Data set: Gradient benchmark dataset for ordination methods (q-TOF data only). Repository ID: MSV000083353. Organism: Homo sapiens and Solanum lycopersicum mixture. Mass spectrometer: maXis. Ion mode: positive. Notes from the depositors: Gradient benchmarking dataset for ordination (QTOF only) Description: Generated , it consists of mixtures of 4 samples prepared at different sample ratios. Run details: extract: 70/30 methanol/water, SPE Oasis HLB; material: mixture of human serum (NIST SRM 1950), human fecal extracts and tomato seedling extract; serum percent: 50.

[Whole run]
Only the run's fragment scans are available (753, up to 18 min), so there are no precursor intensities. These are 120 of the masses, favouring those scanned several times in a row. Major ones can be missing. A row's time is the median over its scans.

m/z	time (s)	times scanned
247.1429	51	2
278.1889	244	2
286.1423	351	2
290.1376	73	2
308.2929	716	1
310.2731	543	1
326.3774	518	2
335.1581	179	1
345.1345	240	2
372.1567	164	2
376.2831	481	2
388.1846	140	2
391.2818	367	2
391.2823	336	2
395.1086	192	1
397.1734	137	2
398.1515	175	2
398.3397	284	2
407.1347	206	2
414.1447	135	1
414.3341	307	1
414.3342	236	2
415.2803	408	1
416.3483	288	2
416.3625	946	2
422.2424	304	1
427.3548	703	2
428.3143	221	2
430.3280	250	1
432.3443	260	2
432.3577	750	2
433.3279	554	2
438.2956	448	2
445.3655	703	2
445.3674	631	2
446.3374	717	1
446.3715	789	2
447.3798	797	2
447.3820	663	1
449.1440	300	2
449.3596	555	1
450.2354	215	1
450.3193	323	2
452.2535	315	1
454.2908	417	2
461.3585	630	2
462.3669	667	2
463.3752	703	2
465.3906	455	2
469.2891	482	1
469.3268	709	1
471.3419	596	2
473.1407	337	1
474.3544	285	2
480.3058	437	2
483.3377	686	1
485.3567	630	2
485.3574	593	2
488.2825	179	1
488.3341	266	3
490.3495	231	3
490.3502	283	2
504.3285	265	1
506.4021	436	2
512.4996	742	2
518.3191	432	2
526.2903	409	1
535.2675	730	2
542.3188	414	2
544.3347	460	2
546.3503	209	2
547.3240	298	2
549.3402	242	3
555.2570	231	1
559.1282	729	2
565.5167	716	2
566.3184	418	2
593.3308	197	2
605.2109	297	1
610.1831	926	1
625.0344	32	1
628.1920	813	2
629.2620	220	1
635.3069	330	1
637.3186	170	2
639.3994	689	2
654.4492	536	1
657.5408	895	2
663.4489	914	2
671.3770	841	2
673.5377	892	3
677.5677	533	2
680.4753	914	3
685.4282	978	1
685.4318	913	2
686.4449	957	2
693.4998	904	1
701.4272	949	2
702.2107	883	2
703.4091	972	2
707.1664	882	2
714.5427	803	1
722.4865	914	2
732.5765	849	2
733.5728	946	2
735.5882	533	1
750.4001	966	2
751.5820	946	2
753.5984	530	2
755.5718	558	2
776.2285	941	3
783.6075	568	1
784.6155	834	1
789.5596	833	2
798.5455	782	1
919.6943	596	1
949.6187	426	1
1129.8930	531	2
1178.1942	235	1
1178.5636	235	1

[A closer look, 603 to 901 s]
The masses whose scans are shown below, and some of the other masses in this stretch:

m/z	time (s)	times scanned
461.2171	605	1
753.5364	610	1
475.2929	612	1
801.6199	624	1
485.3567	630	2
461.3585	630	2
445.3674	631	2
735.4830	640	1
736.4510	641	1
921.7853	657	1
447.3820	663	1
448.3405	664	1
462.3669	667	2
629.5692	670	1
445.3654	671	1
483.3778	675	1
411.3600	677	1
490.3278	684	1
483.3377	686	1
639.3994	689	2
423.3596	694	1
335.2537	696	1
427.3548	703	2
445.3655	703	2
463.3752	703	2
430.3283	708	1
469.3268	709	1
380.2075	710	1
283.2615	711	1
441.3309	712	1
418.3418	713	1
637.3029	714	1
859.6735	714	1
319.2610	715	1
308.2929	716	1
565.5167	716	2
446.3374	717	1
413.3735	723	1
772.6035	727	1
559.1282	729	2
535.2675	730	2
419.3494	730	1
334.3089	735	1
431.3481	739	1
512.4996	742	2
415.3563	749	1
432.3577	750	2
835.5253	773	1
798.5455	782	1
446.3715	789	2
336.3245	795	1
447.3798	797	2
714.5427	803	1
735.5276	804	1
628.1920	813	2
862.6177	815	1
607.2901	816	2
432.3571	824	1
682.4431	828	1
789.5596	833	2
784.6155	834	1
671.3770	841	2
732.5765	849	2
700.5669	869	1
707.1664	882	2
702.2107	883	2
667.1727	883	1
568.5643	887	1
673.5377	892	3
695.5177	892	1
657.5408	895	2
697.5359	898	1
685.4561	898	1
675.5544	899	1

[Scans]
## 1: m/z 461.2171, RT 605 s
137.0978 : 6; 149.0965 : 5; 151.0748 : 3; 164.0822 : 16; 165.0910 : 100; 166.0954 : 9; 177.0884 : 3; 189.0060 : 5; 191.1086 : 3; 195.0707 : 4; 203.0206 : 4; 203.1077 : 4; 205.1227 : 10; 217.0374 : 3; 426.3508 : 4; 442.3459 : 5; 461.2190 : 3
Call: Low-mass fragments fit 165.0910 C10H13O2+, 149.0965 C10H13O+.

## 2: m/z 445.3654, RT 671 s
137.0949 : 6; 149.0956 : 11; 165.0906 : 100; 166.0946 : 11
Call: Composition C29H49O3+; not identified further. A better scan would help confirm this. (p = 0.98).
Peaks: 165.0906: C10H13O2+; 149.0956: C10H13O+; 137.0949: C9H13O+

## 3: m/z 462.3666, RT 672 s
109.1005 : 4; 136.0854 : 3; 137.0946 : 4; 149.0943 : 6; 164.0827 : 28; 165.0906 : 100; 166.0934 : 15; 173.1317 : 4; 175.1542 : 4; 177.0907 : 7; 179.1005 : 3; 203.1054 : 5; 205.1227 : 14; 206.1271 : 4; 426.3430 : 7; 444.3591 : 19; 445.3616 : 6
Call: Precursor loses H2O to 444.3591. Candidate ion formulas, none certain: C27H48N3O3+ 0.81; C25H53NO4P+ 0.18. Top candidate: [M+H]+ of C27H47N3O3. Under C27H48N3O3+: assigned ions: 444.3591 C27H46N3O2+, 205.1227 C13H17O2+, 203.1054 C13H15O2+, 177.0907 C11H13O2+, 165.0906 C10H13O2+.

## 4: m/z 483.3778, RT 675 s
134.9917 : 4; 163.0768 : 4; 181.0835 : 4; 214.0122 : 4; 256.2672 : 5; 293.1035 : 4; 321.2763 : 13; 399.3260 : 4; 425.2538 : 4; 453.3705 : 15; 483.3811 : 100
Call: C30H52NaO3+; most likely C30H52O3 as [M+Na]+. No structure assigned. (p = 0.70).
Structure candidates for C30H52O3 [M+Na]+, most likely first: Protopanaxadiol, CC(C)=CCCC(C)(O)C1CCC2(C)C1C(O)CC1C3(C)CCC(O)C(C)(C)C3CCC12C 15%; other 85%
Peaks: 483.3811: C30H52NaO3+ precursor; 453.3705: C29H50NaO2+ (loss of CH2O); 399.3260: C27H43O2+; 321.2763: C19H38NaO2+; 181.0835: C8H14NaO3+

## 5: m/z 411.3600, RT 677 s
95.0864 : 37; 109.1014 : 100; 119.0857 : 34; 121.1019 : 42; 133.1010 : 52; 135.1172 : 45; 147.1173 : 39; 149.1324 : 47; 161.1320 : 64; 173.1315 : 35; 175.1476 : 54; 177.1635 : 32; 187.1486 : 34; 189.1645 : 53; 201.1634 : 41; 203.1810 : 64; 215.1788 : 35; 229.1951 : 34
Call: C29H47O+; most likely C29H46O as [M+H]+. No structure assigned. (p = 0.82).
Structure candidates for C29H46O [M+H]+, most likely first: CC1(C)CCC2CCC3(C)C(=CCC4C5(C)CCC(=O)C(C)(C)C5CCC43C)C2C1 26%; CC1CCC2(C)CCC3(C)C(=CCC4C5(C)CCC(=O)C(C)C5CCC43C)C2C1C 3%; other 71%
Peaks: 229.1951: C17H25+; 215.1788: C16H23+; 201.1634: C15H21+; 187.1486: C14H19+; 177.1635: C13H21+; 175.1476: C13H19+; 173.1315: C13H17+; 161.1320: C12H17+; 149.1324: C11H17+; 147.1173: C11H15+; 135.1172: C10H15+; 133.1010: C10H13+; 121.1019: C9H13+; 119.0857: C9H11+; 109.1014: C8H13+

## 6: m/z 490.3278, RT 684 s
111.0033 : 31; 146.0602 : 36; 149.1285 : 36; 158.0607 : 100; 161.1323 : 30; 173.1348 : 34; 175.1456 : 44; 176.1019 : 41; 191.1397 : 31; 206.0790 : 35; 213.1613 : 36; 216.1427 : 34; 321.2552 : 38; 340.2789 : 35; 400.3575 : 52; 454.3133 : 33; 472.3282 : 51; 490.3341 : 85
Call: Low-mass fragments fit 161.1323 C12H17+, 149.1285 C6H17N2O2+.

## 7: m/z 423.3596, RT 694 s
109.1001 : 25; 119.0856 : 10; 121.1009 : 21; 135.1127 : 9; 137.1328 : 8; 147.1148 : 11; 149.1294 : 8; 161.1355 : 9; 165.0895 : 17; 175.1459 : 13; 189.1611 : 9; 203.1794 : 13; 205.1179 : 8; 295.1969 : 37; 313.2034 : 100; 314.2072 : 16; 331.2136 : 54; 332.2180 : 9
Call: Ion formula probably C30H47O+. May be an in-source fragment. Much of the strong signal is not assigned to this ion.

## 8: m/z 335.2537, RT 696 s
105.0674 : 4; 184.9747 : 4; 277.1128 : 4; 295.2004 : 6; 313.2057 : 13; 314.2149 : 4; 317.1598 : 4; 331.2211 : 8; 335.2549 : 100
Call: Composition C19H36NaO3+; not identified further. This ion alone may not settle the call.

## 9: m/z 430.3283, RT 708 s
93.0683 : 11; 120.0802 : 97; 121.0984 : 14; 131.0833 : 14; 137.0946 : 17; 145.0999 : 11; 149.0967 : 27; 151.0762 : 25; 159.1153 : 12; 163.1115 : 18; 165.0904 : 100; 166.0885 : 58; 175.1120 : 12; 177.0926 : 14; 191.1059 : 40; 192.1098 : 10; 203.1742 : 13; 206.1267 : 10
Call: Probably FA 18:1 amide of phenylalanine, C27H43NO3, as [M+H]+. (p = 0.76).
Peaks: 191.1059: C12H15O2+; 175.1120: C12H15O+; 165.0904: C10H13O2+; 163.1115: C11H15O+; 149.0967: C10H13O+; 145.0999: C11H13+; 120.0802: C8H10N+

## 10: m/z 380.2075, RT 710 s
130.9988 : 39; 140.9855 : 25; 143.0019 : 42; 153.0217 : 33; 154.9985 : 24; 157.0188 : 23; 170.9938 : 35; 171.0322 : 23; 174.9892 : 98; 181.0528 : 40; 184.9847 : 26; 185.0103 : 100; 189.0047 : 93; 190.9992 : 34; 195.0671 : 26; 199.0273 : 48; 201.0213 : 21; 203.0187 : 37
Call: Reads as metal adduct ion. (p = 0.60)

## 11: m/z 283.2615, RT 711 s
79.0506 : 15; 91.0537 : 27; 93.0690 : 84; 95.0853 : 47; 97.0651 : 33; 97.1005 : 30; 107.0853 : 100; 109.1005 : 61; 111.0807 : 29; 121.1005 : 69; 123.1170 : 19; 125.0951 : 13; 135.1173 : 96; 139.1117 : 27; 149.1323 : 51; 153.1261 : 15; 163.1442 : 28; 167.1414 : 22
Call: C18H35O2+; most likely C18H34O2 as [M+H]+. No structure assigned. (p = 0.86).
Peaks: 149.1323: C11H17+; 139.1117: C9H15O+; 135.1173: C10H15+; 125.0951: C8H13O+; 123.1170: C9H15+; 121.1005: C9H13+; 111.0807: C7H11O+; 109.1005: C8H13+; 107.0853: C8H11+; 97.1005: C7H13+; 97.0651: C6H9O+; 95.0853: C7H11+; 93.0690: C7H9+; 91.0537: C7H7+

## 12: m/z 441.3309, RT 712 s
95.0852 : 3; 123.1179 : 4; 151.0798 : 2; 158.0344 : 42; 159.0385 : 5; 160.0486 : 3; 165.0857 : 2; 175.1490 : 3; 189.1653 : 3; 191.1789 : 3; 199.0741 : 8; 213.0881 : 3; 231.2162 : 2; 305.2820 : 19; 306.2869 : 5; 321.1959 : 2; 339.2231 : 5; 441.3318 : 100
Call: Ion formula probably C27H46NaO3+. A better scan would help confirm this. (p = 0.74).
Peaks: 441.3318: C27H46NaO3+ precursor; 213.0881: C12H14NaO2+; 191.1789: C14H23+; 158.0344: C8H7NaO2+•; 95.0852: C7H11+

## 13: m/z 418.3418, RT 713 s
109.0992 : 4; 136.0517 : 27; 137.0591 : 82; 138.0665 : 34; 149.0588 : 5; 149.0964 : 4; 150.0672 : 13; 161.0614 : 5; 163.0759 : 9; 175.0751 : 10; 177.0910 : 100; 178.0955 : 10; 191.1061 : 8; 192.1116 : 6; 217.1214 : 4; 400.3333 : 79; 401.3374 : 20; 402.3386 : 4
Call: Precursor loses H2O to 400.3333. Candidate ion formulas, none certain: C23H49NO3P+ 0.19; C25H44N3O2+ 0.19.

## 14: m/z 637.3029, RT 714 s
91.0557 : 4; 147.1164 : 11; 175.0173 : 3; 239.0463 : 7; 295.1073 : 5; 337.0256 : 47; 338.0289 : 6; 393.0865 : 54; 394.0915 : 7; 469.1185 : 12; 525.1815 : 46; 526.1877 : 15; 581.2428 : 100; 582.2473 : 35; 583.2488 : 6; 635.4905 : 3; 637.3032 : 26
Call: Ion formula probably C33H51O8P2+. (p = 0.58).
Structure candidates for C33H50O8P2 [M+H]+, most likely first: CC(C)(C)c1ccc(OP2(=O)OCC3(CO2)COP(=O)(Oc2ccc(C(C)(C)C)cc2C(C)(C)C)OC3)c(C(C)(C)C)c1 47%; other 53%
Peaks: 637.3032: C33H51O8P2+ precursor; 581.2428: C29H43O8P2+ (loss of C4H8); 525.1815: C25H35O8P2+; 469.1185: C21H27O8P2+; 393.0865: C15H23O8P2+; 337.0256: C18H10O5P+; 295.1073: C8H25O7P2+; 239.0463: C11H12O4P+; 147.1164: C11H15+

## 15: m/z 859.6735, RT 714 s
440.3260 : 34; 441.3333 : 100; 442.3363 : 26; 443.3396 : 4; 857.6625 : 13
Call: Ion formula probably C54H92NaO6+. (p = 0.88).
Peaks: 441.3333: C27H46NaO3+

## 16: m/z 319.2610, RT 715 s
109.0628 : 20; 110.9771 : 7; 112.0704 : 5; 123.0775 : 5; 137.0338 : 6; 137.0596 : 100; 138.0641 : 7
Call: Candidate ion formulas, none certain: C21H35O2+ 0.15.

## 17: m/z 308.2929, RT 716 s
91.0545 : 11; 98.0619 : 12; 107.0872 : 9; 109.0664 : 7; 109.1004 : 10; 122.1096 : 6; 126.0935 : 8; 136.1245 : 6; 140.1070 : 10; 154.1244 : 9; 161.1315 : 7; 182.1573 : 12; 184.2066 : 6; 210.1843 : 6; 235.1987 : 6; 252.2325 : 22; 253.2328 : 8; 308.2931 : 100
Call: C20H38NO+; most likely C20H37NO as [M+H]+. No structure assigned. (p = 0.87).
Peaks: 308.2931: C20H38NO+ precursor; 252.2325: C16H30NO+ (loss of C4H8); 210.1843: C13H24NO+ (loss of C7H14); 184.2066: C12H26N+; 161.1315: C12H17+; 140.1070: C8H14NO+; 109.1004: C8H13+; 91.0545: C7H7+

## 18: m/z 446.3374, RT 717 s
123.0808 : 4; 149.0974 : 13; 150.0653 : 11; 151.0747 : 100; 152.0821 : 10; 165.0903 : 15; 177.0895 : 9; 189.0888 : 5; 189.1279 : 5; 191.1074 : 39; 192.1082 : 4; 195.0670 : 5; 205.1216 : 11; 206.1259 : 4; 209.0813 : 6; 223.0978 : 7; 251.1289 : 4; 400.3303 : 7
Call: Low-mass fragments fit 150.0653 C7H8N3O+. Candidate ion formulas, none certain: C24H49NO4P+ 0.12.

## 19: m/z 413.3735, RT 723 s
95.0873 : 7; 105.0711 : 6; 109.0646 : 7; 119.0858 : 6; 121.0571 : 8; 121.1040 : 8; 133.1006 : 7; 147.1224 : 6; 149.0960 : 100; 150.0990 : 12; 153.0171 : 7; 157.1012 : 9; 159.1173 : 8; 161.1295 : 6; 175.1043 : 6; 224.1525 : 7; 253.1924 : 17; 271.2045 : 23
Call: Low-mass fragments fit 157.1012 C12H13+, 149.0960 C10H13O+, 133.1006 C10H13+, 119.0858 C9H11+, 109.0646 C7H9O+.

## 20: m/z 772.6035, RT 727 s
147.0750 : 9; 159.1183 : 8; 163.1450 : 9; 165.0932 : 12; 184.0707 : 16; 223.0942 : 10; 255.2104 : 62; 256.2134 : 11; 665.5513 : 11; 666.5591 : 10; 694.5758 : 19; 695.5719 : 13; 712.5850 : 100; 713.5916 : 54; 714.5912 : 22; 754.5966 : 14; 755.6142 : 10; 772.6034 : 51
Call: Precursor loses H2O to 754.5966, C2H4O2 to 712.5850.

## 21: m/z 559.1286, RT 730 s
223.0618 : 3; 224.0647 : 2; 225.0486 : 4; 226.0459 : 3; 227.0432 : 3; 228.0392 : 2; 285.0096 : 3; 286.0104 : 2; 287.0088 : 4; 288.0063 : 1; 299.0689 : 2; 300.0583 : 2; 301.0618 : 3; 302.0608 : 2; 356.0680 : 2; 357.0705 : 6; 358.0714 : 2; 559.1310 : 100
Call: Reads as siloxane background ion. A better scan would help confirm this. (p = 0.93)

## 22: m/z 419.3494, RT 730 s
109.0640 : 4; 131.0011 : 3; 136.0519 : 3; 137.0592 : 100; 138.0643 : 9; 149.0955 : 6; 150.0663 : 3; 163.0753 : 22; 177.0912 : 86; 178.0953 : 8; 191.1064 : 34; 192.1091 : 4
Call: [M+H]+ of C27H46O3; a weak lead is Cc1cc(O)cc2c1OC(C)(CCCC(C)CCCC(C)CCCC(C)CO)CC2 or something close to it. (p = 0.52). Class: Prenol lipids.
Structure candidates for C27H46O3 [M+H]+, most likely first: Cc1cc(O)cc2c1OC(C)(CCCC(C)CCCC(C)CCCC(C)CO)CC2 49%; other 51%
Peaks: 191.1064: C12H15O2+; 177.0912: C11H13O2+; 163.0753: C10H11O2+; 149.0955: C10H13O+; 137.0592: C8H9O2+; 109.0640: C7H9O+

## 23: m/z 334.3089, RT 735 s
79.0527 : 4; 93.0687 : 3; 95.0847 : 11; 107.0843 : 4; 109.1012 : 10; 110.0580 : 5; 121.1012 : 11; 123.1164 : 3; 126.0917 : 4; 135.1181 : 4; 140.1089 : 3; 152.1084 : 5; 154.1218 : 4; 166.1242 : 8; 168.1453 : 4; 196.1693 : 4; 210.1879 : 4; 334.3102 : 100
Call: Ion formula probably C22H40NO+.

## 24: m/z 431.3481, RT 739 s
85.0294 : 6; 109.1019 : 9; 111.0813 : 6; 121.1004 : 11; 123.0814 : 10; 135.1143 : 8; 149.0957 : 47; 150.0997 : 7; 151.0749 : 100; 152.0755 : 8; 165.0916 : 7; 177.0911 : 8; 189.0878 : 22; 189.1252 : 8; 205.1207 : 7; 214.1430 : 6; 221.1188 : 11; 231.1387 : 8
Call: C28H47O3+; most likely C28H46O3 as [M+H]+. No structure assigned. (p = 0.79). Class: Prenol lipids. A better scan would help confirm this.
Structure candidates for C28H46O3 [M+H]+, most likely first: Cc1c(O)cc2c(c1C)OC(C)(C(=O)CCC(C)CCCC(C)CCCC(C)C)CC2 (in silico) 7%; Cc1c(O)cc2c(c1C)OC(C)(CCCC(C)CCCC(C)CCCC(C)C)CC2=O 4%; other 89%
Peaks: 177.0911: C11H13O2+; 165.0916: C10H13O2+; 151.0749: C9H11O2+; 149.0957: C10H13O+; 121.1004: C9H13+; 109.1019: C8H13+

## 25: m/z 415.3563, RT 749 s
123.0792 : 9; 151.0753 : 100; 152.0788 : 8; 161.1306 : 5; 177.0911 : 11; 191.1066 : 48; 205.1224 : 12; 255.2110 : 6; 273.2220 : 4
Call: Ion formula probably C28H47O2+. (p = 0.87).
Structure candidates for C28H46O2 [M+H]+, most likely first: CC(C)=CCCC(C)CCCC(C)CCCC1(C)CCc2cc(O)c(C)c(C)c2O1 24%; CC(C)=CCCC(C)CCCC(C)CCCC1(C)CCc2c(C)c(O)cc(C)c2O1 13%; other 63%
Peaks: 273.2220: C19H29O+; 255.2110: C19H27+; 205.1224: C13H17O2+; 191.1066: C12H15O2+; 177.0911: C11H13O2+; 151.0753: C9H11O2+

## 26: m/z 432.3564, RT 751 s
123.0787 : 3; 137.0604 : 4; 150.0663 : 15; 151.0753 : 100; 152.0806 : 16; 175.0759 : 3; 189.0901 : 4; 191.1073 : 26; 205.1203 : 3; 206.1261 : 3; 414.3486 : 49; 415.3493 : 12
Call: Precursor loses H2O to 414.3486. Candidate ion formulas, none certain: C26H46N3O2+ 0.87. Top candidate: [M+H]+ of C26H45N3O2. Under C26H46N3O2+: assigned ions: 414.3486 C26H44N3O+, 191.1073 C12H15O2+, 189.0901 C12H13O2+, 151.0753 C9H11O2+, 150.0663 C7H8N3O+.

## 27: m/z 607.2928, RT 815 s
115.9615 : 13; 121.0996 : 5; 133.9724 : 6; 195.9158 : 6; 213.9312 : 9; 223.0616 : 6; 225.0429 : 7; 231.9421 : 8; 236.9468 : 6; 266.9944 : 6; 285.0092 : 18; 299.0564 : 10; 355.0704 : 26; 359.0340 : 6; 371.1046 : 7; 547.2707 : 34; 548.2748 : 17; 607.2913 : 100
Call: No confident match or formula.

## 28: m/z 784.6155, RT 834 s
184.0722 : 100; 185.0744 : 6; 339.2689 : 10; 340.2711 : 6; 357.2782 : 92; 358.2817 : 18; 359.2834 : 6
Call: Ion formula probably C45H87NO7P+. (p = 0.65).
Peaks: 357.2782: C24H37O2+; 339.2689: C24H35O+; 184.0722: C5H15NO4P+

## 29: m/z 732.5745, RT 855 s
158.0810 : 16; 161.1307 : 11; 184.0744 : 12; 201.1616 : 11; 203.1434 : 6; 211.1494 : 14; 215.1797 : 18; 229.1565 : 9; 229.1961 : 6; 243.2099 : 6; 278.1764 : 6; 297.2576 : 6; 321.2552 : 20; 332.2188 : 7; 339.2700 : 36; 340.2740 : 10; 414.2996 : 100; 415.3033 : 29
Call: C44H78NO7+; most likely C44H77NO7 as [M+H]+. No structure assigned. (p = 0.85).
Structure candidates for C44H77NO7 [M+H]+, most likely first: CCCCCCC(O)CCCCCCCCCCC(=O)OC1CCC2(C)C(CCC3C2CC(O)C2(C)C(C(C)CCC(=O)NCC(=O)O)CCC32)C1 (in silico) 16%; other 84%
Peaks: 414.2996: C26H40NO3+; 297.2576: C22H33+; 243.2099: C18H27+; 215.1797: C16H23+; 203.1434: C14H19O+; 158.0810: C7H12NO3+

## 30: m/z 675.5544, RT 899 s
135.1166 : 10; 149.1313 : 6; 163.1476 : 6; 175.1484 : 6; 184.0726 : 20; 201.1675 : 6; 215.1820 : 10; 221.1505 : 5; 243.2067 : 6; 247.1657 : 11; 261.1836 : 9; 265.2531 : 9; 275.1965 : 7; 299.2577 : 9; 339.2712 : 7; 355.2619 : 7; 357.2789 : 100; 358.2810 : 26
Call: C42H75O6+; most likely C42H74O6 as [M+H]+. No structure assigned. (p = 0.82). Class: Steroids and steroid derivatives. A better scan would help confirm this.
Structure candidates for C42H74O6 [M+H]+, most likely first: CCCCCCC(O)CCCCCCCCCCC(=O)OC1CCC2(C)C(CCC3C2CC(O)C2(C)C(C(C)CCC(=O)O)CCC32)C1 (in silico) 7%; CCCCCCC(O)CCCCCCCCCCC(=O)OC1CCC2(C)C(C1)CC(O)C1C2CCC2(C)C(C(C)CCC(=O)O)CCC12 (in silico) 5%; other 88%
Peaks: 357.2789: C24H37O2+; 355.2619: C24H35O2+; 299.2577: C18H35O3+; 265.2531: C18H33O+; 261.1836: C17H25O2+; 175.1484: C13H19+; 163.1476: C12H19+; 149.1313: C11H17+; 135.1166: C10H15+

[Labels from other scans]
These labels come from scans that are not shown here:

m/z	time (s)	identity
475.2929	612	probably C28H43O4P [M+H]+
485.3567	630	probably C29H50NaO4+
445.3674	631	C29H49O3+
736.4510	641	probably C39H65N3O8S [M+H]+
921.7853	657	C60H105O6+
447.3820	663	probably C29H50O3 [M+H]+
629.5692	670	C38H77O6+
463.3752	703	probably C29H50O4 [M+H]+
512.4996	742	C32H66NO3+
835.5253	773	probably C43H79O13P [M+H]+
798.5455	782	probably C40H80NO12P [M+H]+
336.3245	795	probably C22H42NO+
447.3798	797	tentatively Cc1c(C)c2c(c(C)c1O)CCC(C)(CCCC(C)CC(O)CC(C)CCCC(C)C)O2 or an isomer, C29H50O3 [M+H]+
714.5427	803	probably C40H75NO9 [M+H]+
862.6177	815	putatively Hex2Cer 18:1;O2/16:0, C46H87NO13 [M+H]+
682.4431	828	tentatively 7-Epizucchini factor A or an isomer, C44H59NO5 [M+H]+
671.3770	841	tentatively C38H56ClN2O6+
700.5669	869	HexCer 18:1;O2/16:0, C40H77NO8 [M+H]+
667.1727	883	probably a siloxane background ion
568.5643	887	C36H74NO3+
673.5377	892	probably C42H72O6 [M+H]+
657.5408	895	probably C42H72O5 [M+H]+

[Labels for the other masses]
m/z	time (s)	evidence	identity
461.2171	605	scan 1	unassigned
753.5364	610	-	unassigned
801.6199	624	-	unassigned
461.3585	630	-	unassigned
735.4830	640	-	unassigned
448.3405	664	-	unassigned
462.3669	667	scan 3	unassigned
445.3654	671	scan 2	probably C29H49O3+
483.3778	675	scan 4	probably C30H52O3 [M+Na]+
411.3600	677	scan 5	probably C29H46O [M+H]+
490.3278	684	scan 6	unassigned
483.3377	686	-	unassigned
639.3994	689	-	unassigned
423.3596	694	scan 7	tentatively C30H47O+ (the spectrum may be mixed)
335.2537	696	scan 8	probably C19H36NaO3+
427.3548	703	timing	probably [M+H-2H2O]+ of the molecule that gives 463.3752 (C29H50O4)
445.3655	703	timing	probably [M+H-H2O]+ of the molecule that gives 463.3752 (C29H50O4)
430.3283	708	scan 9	likely FA 18:1 amide of phenylalanine, C27H43NO3 [M+H]+
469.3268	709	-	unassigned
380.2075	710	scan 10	probably a metal adduct ion
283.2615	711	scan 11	probably C18H34O2 [M+H]+
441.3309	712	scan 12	tentatively C27H46NaO3+
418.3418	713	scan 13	unassigned
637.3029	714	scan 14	tentatively C33H51O8P2+
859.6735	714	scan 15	tentatively C54H92NaO6+
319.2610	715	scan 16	unassigned
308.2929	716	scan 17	probably C20H37NO [M+H]+
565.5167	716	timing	probably [2M+H]+ of the molecule that gives 283.2615 (C18H34O2)
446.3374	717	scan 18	unassigned
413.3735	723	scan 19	unassigned
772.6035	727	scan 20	unassigned
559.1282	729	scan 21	probably a siloxane background ion
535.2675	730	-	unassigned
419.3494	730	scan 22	tentatively Cc1cc(O)cc2c1OC(C)(CCCC(C)CCCC(C)CCCC(C)CO)CC2 or an isomer, C27H46O3 [M+H]+
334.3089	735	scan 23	tentatively C22H40NO+
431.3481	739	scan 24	probably C28H46O3 [M+H]+
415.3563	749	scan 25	tentatively C28H47O2+
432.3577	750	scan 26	unassigned
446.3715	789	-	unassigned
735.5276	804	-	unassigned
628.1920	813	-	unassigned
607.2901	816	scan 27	unassigned
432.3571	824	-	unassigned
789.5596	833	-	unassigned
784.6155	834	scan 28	tentatively C45H87NO7P+
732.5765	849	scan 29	probably C44H77NO7 [M+H]+
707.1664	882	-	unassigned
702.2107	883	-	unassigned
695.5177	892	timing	probably [M+Na]+ of the molecule that gives 673.5377 (C42H72O6)
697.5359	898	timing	probably [M+Na]+ of the molecule that gives 675.5544 (C42H74O6)
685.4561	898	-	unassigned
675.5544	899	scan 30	probably C42H74O6 [M+H]+

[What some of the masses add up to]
- At 703 s, 3 masses probably come from one molecule, C29H50O4: 463.3752 [M+H]+, 445.3655 [M+H-H2O]+ and 427.3548 [M+H-2H2O]+.
- At 711 s, 2 masses probably come from one molecule, C18H34O2: 283.2615 [M+H]+ and 565.5167 [2M+H]+.
- At 892 s, 2 masses probably come from one molecule, C42H72O6: 673.5377 [M+H]+ and 695.5177 [M+Na]+.
- At 899 s, 2 masses probably come from one molecule, C42H74O6: 675.5544 [M+H]+ and 697.5359 [M+Na]+.